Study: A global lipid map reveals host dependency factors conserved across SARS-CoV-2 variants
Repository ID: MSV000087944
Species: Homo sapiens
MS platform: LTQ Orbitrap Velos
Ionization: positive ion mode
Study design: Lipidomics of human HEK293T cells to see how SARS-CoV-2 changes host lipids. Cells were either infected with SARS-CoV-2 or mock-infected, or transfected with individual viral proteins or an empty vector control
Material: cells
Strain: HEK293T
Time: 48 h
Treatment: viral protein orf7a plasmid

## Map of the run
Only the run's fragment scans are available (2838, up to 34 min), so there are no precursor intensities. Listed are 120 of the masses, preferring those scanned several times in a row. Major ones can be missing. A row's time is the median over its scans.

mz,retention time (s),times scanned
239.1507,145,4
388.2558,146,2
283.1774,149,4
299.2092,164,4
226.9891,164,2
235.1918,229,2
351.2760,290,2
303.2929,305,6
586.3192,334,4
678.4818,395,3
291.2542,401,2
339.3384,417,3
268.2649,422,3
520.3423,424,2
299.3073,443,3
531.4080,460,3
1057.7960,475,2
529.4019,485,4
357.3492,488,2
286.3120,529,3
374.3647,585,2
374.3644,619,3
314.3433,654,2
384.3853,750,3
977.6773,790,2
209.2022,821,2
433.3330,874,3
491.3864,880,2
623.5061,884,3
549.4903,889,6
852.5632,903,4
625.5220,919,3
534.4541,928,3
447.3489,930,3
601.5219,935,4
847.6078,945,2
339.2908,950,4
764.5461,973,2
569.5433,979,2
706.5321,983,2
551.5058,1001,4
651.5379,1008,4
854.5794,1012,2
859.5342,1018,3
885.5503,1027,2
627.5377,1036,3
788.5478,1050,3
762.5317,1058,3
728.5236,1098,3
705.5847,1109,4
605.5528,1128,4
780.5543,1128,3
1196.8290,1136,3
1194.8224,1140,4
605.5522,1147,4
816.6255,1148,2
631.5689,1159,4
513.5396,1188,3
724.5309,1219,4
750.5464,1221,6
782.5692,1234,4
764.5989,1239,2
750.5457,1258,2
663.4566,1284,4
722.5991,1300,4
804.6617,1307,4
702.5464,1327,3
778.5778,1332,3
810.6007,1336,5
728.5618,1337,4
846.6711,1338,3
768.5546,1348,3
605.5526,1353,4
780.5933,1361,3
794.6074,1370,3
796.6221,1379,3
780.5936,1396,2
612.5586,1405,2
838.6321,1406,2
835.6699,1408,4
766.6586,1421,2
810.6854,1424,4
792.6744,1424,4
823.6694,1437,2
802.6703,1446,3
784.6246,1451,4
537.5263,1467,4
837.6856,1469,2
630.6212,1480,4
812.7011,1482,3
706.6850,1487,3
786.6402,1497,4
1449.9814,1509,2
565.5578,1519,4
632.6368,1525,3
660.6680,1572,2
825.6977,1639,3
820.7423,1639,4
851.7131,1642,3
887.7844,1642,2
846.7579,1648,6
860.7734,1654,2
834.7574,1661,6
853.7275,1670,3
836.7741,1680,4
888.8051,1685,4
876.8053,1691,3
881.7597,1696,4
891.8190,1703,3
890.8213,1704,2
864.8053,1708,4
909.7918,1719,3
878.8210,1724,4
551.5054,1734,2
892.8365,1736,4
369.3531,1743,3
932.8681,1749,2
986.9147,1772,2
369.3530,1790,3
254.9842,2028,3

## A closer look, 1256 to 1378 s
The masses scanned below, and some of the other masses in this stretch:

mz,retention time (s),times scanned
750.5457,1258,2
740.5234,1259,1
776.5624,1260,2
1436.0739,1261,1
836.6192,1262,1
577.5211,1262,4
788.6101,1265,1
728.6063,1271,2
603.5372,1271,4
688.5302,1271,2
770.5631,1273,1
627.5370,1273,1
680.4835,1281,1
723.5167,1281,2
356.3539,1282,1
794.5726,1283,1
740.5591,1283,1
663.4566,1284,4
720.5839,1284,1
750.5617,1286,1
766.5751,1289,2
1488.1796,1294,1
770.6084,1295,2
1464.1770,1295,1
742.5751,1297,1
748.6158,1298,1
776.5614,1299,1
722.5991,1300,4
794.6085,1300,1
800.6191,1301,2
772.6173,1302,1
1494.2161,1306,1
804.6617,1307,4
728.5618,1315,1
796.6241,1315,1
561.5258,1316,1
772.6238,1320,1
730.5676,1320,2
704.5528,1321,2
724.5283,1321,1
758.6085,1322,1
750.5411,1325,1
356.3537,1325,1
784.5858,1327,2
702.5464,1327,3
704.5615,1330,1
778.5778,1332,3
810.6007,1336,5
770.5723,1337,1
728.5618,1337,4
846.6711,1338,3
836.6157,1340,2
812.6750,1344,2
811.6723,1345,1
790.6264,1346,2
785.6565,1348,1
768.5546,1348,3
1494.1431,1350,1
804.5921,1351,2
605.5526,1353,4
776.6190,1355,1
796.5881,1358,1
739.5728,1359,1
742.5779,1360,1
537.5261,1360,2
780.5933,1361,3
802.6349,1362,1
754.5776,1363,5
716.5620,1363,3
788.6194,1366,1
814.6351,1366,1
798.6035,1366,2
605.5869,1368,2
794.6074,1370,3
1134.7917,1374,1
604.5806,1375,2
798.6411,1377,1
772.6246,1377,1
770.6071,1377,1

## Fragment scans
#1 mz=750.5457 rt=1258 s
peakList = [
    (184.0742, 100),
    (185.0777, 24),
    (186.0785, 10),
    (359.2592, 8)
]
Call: Best ion formula, uncertain: C43H77NO7P+. (p = 0.82). Likely class: Glycerophospholipids.
Fragment ions:
- m/z 184.0742 C5H15NO4P+
- m/z 359.2592 C23H35O3+

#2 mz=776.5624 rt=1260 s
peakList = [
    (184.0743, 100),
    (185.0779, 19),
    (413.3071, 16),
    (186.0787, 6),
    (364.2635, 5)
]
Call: The ion is C45H79NO7P+. (p = 0.95). Likely class: Glycerophospholipids.
Fragment ions:
- m/z 184.0743 C5H15NO4P+
- m/z 364.2635 C18H39NO4P+
- m/z 413.3071 C27H41O3+

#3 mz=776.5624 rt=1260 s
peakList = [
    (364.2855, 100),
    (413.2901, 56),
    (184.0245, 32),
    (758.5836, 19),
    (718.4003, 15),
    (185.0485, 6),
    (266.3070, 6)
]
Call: A weak lead: PE 40:5, C45H80NO8P, [M+H-H2O]+.

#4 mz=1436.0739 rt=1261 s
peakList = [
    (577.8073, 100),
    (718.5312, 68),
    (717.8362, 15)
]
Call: Best ion formula, uncertain: C78H153N2O16P2+. This ion alone may not settle the call. Much of the strong signal is not assigned to this ion.

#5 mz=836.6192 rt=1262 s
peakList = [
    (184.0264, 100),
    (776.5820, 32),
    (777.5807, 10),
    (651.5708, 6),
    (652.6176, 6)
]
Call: Best ion formula, uncertain: C48H87NO8P+. Much of the strong signal is not assigned to this ion.

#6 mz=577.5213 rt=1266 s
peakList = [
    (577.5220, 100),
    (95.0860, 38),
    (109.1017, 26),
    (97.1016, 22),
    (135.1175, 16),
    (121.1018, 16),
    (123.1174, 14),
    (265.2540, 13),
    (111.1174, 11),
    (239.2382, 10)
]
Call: The ion is C37H69O4+. (p = 1.00). Likely class: Glycerolipids.
Fragment ions:
- m/z 95.0860 C7H11+
- m/z 97.1016 C7H13+
- m/z 109.1017 C8H13+
- m/z 111.1174 C8H15+
- m/z 121.1018 C9H13+
- m/z 123.1174 C9H15+
- m/z 135.1175 C10H15+
- m/z 239.2382 C16H31O+
- m/z 265.2540 C18H33O+
- m/z 577.5220 precursor

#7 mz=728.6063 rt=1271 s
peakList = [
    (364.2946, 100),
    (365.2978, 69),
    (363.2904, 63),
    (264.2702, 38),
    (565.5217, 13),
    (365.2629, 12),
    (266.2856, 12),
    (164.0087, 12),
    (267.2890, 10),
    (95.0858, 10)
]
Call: HexCer 18:1;O2/18:0, C42H81NO8, [M+H]+; hexosylceramide by its class-specific fragments. Double-bond positions are not determined.
Fragment ions:
- m/z 95.0858 C7H11+
- m/z 264.2702 C18H34N+
- m/z 266.2856 C18H36N+
- m/z 363.2904 C23H39O3+
- m/z 565.5217 C36H69O4+

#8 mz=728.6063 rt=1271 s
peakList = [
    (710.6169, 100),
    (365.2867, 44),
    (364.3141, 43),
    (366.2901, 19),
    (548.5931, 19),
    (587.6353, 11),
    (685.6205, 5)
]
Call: The ion is C42H82NO8+. A better scan would help confirm this.

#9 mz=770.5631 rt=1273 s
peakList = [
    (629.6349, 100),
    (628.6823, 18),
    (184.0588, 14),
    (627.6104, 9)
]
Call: Best ion formula, uncertain: C43H79NO8P+. What was isolated is the M+2 isotope of that ion.

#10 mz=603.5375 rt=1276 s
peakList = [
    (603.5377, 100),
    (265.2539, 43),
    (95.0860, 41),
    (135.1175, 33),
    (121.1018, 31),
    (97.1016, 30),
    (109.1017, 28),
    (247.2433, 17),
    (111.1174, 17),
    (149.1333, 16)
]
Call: The ion is C39H71O4+. (p = 1.00). Likely class: Glycerolipids.
Fragment ions:
- m/z 95.0860 C7H11+
- m/z 97.1016 C7H13+
- m/z 109.1017 C8H13+
- m/z 111.1174 C8H15+
- m/z 121.1018 C9H13+
- m/z 135.1175 C10H15+
- m/z 149.1333 C11H17+
- m/z 247.2433 C18H31+
- m/z 265.2539 C18H33O+
- m/z 603.5377 precursor

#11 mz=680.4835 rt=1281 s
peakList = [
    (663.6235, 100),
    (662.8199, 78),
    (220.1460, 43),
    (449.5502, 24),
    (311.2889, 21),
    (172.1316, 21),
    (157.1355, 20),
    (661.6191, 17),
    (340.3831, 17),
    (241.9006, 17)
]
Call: The ion is C42H67NO4P+. This ion alone may not settle the call. Much of the strong signal is not assigned to this ion.

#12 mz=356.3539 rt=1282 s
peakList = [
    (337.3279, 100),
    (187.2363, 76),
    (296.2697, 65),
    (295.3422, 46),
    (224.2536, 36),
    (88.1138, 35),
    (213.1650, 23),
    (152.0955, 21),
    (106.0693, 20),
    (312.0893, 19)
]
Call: Best ion formula, uncertain: C22H46NO2+. Much of the strong signal is not assigned to this ion.

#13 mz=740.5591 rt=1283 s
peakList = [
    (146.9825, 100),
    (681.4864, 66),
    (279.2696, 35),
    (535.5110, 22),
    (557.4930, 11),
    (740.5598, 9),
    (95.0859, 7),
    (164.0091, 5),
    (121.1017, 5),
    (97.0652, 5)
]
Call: Likely formula C40H80NO7P ([M+Na]+, ion C40H80NNaO7P+). (p = 0.88). Likely class: Glycerophospholipids.
Fragment ions:
- m/z 95.0859 C7H11+
- m/z 97.0652 C6H9O+
- m/z 121.1017 C9H13+
- m/z 146.9825 C2H5NaO4P+
- m/z 164.0091 C2H8NNaO4P+
- m/z 279.2696 C19H35O+
- m/z 535.5110 C35H67O3+
- m/z 557.4930 C35H66NaO3+
- m/z 681.4864 C37H71NaO7P+
- m/z 740.5598 precursor

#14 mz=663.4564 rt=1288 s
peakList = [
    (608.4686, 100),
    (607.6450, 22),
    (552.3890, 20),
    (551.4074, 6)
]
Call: The ion is C42H64O4P+. A better scan would help confirm this. Much of the strong signal is not assigned to this ion.

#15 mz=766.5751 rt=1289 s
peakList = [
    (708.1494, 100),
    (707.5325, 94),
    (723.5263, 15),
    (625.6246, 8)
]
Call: Best ion formula, uncertain: C44H81NO7P+. A better scan would help confirm this.

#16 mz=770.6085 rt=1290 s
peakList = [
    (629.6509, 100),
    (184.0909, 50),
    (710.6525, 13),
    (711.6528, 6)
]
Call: A weak lead: PC O-36:3, C44H84NO7P, [M+H]+. A better scan would help confirm this. (p = 0.67)

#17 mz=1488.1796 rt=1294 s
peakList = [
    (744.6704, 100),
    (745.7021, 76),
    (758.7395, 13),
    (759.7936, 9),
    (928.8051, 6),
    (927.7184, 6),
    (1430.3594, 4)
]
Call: Best ion formula, uncertain: C84H165N2O14P2+. This ion alone may not settle the call. Much of the strong signal is not assigned to this ion.

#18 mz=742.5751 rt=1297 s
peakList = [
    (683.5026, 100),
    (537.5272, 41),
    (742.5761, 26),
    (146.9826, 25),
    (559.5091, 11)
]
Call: Likely formula C40H82NO7P ([M+Na]+, ion C40H82NNaO7P+). (p = 0.95). Likely class: Glycerophospholipids.
Fragment ions:
- m/z 146.9826 C2H5NaO4P+
- m/z 537.5272 C35H69O3+
- m/z 559.5091 C35H68NaO3+
- m/z 683.5026 C37H73NaO7P+
- m/z 742.5761 precursor

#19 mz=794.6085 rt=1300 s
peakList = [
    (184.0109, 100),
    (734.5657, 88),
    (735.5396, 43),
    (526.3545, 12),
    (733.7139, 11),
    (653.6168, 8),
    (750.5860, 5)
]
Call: Best ion formula, uncertain: C44H86NNaO7P+. A better scan would help confirm this.

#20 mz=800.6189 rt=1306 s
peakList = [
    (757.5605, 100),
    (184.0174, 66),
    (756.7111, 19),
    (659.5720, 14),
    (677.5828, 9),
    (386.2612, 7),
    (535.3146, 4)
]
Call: Best ion formula, uncertain: C45H87NO8P+.

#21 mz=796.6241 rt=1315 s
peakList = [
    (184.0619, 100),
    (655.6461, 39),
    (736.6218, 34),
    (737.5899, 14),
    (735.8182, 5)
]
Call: Best ion formula, uncertain: C46H87NO7P+. A better scan would help confirm this. (p = 0.82).
Fragment ions:
- m/z 184.0619 C8H10NO4+
- m/z 737.5899 C44H82O6P+

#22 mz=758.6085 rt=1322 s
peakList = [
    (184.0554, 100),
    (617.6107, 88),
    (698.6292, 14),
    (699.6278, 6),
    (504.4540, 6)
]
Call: Best ion formula, uncertain: C43H85NO7P+. A better scan would help confirm this.

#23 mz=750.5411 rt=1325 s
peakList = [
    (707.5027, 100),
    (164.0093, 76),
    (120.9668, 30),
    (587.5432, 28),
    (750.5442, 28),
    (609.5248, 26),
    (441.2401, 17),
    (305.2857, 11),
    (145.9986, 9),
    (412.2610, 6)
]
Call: A weak lead: PE O-36:3, C41H78NO7P, [M+Na]+. This ion alone may not settle the call. (p = 0.56).
Fragment ions:
- m/z 145.9986 C2H6NNaO3P+
- m/z 164.0093 C2H8NNaO4P+
- m/z 305.2857 C21H37O+
- m/z 412.2610 C20H40NNaO4P+
- m/z 441.2401 C21H39NaO6P+
- m/z 587.5432 C39H71O3+
- m/z 707.5027 C39H73NaO7P+
- m/z 750.5442 precursor

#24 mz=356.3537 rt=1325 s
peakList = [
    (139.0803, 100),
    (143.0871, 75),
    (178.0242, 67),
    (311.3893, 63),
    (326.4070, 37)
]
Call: The ion is C22H46NO2+. Much of the strong signal is not assigned to this ion.

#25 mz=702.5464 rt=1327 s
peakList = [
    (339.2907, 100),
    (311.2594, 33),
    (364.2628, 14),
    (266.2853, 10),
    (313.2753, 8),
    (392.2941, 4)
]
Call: Likely formula C39H76NO7P ([M+H]+, ion C39H77NO7P+). (p = 0.99). Likely class: Glycerophospholipids.
Fragment ions:
- m/z 266.2853 C18H36N+
- m/z 311.2594 C19H35O3+
- m/z 313.2753 C19H37O3+
- m/z 339.2907 C21H39O3+
- m/z 364.2628 C18H39NO4P+
- m/z 392.2941 C20H43NO4P+

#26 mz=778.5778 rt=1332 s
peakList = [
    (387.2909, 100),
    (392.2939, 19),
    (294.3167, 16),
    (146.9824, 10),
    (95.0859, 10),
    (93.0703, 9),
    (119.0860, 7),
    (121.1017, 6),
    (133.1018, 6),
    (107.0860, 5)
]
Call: The ion is C45H81NO7P+. (p = 1.00). Likely class: Glycerophospholipids.
Fragment ions:
- m/z 93.0703 C7H9+
- m/z 95.0859 C7H11+
- m/z 107.0860 C8H11+
- m/z 119.0860 C9H11+
- m/z 121.1017 C9H13+
- m/z 133.1018 C10H13+
- m/z 294.3167 C20H40N+
- m/z 387.2909 C25H39O3+
- m/z 392.2939 C20H43NO4P+

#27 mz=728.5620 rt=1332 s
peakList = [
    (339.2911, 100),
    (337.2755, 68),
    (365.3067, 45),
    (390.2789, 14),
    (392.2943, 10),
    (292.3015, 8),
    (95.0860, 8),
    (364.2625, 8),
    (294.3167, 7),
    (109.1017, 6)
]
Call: Likely formula C41H78NO7P ([M+H]+, ion C41H79NO7P+). (p = 1.00). Likely class: Glycerophospholipids.
Fragment ions:
- m/z 95.0860 C7H11+
- m/z 109.1017 C8H13+
- m/z 292.3015 C20H38N+
- m/z 294.3167 C20H40N+
- m/z 337.2755 C21H37O3+
- m/z 339.2911 C21H39O3+
- m/z 364.2625 C18H39NO4P+
- m/z 365.3067 C23H41O3+
- m/z 390.2789 C20H41NO4P+
- m/z 392.2943 C20H43NO4P+

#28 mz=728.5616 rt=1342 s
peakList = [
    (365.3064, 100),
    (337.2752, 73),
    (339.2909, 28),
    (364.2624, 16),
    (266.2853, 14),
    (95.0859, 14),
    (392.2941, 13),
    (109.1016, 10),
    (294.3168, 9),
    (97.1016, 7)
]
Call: Likely formula C41H78NO7P ([M+H]+, ion C41H79NO7P+). (p = 1.00). Likely class: Glycerophospholipids.
Fragment ions:
- m/z 95.0859 C7H11+
- m/z 97.1016 C7H13+
- m/z 109.1016 C8H13+
- m/z 266.2853 C18H36N+
- m/z 294.3168 C20H40N+
- m/z 337.2752 C21H37O3+
- m/z 339.2909 C21H39O3+
- m/z 364.2624 C18H39NO4P+
- m/z 365.3064 C23H41O3+
- m/z 392.2941 C20H43NO4P+

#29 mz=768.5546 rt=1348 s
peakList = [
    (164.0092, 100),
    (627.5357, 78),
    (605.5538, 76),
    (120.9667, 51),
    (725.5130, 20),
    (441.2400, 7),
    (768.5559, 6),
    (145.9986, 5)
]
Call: Lipid PE 36:1 (C41H80NO8P, [M+Na]+); chains and positions are not fixed. (p = 0.97).
Fragment ions:
- m/z 145.9986 C2H6NNaO3P+
- m/z 164.0092 C2H8NNaO4P+
- m/z 441.2400 C21H39NaO6P+
- m/z 605.5538 C39H73O4+
- m/z 627.5357 C39H72NaO4+
- m/z 725.5130 C39H75NaO8P+
- m/z 768.5559 precursor

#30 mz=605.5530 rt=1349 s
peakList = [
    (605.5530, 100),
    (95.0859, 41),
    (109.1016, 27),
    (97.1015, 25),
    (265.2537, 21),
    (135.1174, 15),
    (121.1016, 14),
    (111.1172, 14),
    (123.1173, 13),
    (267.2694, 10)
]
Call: The ion is C39H73O4+. (p = 0.96). Likely class: Glycerolipids.
Fragment ions:
- m/z 95.0859 C7H11+
- m/z 97.1015 C7H13+
- m/z 109.1016 C8H13+
- m/z 111.1172 C8H15+
- m/z 121.1016 C9H13+
- m/z 123.1173 C9H15+
- m/z 135.1174 C10H15+
- m/z 265.2537 C18H33O+
- m/z 267.2694 C18H35O+
- m/z 605.5530 precursor

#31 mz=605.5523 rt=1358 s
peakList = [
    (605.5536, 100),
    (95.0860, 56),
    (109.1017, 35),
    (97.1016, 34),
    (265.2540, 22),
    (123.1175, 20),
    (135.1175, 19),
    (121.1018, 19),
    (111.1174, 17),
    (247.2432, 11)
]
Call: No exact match. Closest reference: DG 34:1 ([M+H-H2O]+ 577.5190), shifted by +28.0313 (+C2H4). That gives C39H73O4+. Treat the relationship as a lead only.
Fragment ions:
- m/z 95.0860 C7H11+
- m/z 97.1016 C7H13+
- m/z 109.1017 C8H13+
- m/z 111.1174 C8H15+
- m/z 121.1018 C9H13+
- m/z 123.1175 C9H15+
- m/z 135.1175 C10H15+
- m/z 247.2432 C18H31+
- m/z 265.2540 C18H33O+
- m/z 605.5536 precursor

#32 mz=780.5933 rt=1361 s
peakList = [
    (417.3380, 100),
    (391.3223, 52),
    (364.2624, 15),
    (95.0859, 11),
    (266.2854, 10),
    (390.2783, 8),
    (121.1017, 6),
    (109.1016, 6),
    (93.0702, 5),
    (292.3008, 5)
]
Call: Likely formula C45H82NO7P ([M+H]+, ion C45H83NO7P+). (p = 0.93). Likely class: Glycerophospholipids.
Fragment ions:
- m/z 93.0702 C7H9+
- m/z 95.0859 C7H11+
- m/z 109.1016 C8H13+
- m/z 121.1017 C9H13+
- m/z 266.2854 C18H36N+
- m/z 292.3008 C20H38N+
- m/z 364.2624 C18H39NO4P+
- m/z 390.2783 C20H41NO4P+
- m/z 391.3223 C25H43O3+
- m/z 417.3380 C27H45O3+

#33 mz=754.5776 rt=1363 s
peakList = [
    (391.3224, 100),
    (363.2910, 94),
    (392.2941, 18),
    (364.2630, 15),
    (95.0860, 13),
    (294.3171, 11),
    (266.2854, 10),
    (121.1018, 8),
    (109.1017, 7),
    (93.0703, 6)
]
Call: The ion is C43H81NO7P+. (p = 1.00). Likely class: Glycerophospholipids.
Fragment ions:
- m/z 93.0703 C7H9+
- m/z 95.0860 C7H11+
- m/z 109.1017 C8H13+
- m/z 121.1018 C9H13+
- m/z 266.2854 C18H36N+
- m/z 294.3171 C20H40N+
- m/z 363.2910 C23H39O3+
- m/z 364.2630 C18H39NO4P+
- m/z 391.3224 C25H43O3+
- m/z 392.2941 C20H43NO4P+

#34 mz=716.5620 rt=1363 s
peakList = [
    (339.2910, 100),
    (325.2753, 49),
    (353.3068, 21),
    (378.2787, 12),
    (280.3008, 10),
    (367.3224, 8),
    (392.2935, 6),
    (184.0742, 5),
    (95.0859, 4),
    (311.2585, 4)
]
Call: Likely formula C40H78NO7P ([M+H]+, ion C40H79NO7P+). (p = 0.98). Likely class: Glycerophospholipids.
Fragment ions:
- m/z 95.0859 C7H11+
- m/z 184.0742 C5H15NO4P+
- m/z 280.3008 C19H38N+
- m/z 311.2585 C19H35O3+
- m/z 325.2753 C20H37O3+
- m/z 339.2910 C21H39O3+
- m/z 353.3068 C22H41O3+
- m/z 367.3224 C23H43O3+
- m/z 378.2787 C19H41NO4P+
- m/z 392.2935 C20H43NO4P+

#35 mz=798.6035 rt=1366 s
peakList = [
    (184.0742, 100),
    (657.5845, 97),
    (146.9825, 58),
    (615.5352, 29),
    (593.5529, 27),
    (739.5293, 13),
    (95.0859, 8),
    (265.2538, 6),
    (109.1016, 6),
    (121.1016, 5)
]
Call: The ion is C45H85NO8P+. (p = 0.96). Likely class: Glycerophospholipids.
Fragment ions:
- m/z 95.0859 C7H11+
- m/z 109.1016 C8H13+
- m/z 121.1016 C9H13+
- m/z 184.0742 C5H15NO4P+
- m/z 265.2538 C18H33O+
- m/z 593.5529 C38H73O4+
- m/z 657.5845 C43H77O4+
- m/z 739.5293 C42H76O8P+

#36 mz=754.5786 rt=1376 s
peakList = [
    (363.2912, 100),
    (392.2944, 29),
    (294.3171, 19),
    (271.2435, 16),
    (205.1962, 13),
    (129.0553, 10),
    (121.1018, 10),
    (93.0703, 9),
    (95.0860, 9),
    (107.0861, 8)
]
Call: The ion is C43H81NO7P+. (p = 1.00). Likely class: Glycerophospholipids.
Fragment ions:
- m/z 93.0703 C7H9+
- m/z 95.0860 C7H11+
- m/z 107.0861 C8H11+
- m/z 121.1018 C9H13+
- m/z 129.0553 C6H9O3+
- m/z 205.1962 C15H25+
- m/z 271.2435 C20H31+
- m/z 294.3171 C20H40N+
- m/z 363.2912 C23H39O3+
- m/z 392.2944 C20H43NO4P+

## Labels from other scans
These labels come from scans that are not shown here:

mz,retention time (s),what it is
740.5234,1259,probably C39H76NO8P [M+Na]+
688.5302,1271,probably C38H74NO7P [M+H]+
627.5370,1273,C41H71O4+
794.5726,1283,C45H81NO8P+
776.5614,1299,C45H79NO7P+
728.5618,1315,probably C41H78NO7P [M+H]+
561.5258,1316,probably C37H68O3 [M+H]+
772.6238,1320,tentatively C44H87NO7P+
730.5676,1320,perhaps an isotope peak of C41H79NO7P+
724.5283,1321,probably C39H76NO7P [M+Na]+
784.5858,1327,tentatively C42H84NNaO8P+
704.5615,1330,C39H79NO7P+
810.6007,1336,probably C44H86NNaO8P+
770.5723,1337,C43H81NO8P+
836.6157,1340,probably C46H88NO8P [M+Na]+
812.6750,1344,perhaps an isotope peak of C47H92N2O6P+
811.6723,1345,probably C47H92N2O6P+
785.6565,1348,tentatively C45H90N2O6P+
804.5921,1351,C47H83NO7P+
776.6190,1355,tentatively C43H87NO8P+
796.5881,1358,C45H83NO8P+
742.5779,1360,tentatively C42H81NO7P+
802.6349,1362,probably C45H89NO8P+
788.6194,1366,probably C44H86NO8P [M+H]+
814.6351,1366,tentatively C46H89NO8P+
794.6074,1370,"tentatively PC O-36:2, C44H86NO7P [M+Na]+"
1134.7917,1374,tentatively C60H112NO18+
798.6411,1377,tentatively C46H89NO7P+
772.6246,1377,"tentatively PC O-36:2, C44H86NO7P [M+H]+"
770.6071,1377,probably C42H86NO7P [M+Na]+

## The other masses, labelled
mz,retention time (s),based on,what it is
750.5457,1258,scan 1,tentatively C43H77NO7P+
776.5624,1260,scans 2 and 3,"tentatively PE 40:5, C45H80NO8P [M+H-H2O]+"
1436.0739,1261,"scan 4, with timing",probably [2M+H]+ of the molecule that gives 740.5234 (C39H76NO8P)
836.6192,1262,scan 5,tentatively C48H87NO8P+ (the spectrum may be mixed)
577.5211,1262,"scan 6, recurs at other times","C37H69O4+ (perhaps background, or a peak's tail)"
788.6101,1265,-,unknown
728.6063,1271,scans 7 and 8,"HexCer 18:1;O2/18:0, C42H81NO8 [M+H]+"
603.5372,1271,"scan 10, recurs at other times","C39H71O4+ (perhaps background, or a peak's tail)"
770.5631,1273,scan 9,perhaps an isotope peak of C43H79NO8P+
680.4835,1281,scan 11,probably C42H67NO4P+ (the spectrum may be mixed)
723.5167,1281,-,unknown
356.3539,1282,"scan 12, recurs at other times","tentatively C22H46NO2+ (the spectrum may be mixed) (perhaps background, or a peak's tail)"
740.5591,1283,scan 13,probably C40H80NO7P [M+Na]+
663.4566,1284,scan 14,probably C42H64O4P+ (the spectrum may be mixed)
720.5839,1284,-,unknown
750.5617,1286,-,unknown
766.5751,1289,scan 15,tentatively C44H81NO7P+
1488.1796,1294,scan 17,tentatively C84H165N2O14P2+ (the spectrum may be mixed)
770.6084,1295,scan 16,"tentatively PC O-36:3, C44H84NO7P [M+H]+"
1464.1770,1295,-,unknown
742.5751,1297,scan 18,probably C40H82NO7P [M+Na]+
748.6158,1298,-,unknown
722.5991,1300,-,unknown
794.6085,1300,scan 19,tentatively C44H86NNaO7P+
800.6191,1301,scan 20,tentatively C45H87NO8P+
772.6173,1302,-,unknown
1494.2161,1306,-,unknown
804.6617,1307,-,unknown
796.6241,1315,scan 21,tentatively C46H87NO7P+
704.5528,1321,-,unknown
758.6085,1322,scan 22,tentatively C43H85NO7P+
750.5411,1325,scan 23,"tentatively PE O-36:3, C41H78NO7P [M+Na]+"
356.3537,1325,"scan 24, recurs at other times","probably C22H46NO2+ (the spectrum may be mixed) (perhaps background, or a peak's tail)"
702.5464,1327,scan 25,probably C39H76NO7P [M+H]+
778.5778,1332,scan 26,C45H81NO7P+
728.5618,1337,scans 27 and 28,probably C41H78NO7P [M+H]+
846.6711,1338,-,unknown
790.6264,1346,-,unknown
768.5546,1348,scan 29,"PE 36:1, C41H80NO8P [M+Na]+"
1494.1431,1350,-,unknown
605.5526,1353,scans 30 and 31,C39H73O4+
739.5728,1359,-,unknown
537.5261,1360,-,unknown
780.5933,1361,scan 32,probably C45H82NO7P [M+H]+
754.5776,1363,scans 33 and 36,C43H81NO7P+
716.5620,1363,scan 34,probably C40H78NO7P [M+H]+
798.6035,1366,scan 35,C45H85NO8P+
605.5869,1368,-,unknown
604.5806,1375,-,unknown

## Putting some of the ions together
- At 1259 s, 2 masses probably come from one molecule, C39H76NO8P: 740.5234 [M+Na]+ and 1436.0739 [2M+H]+.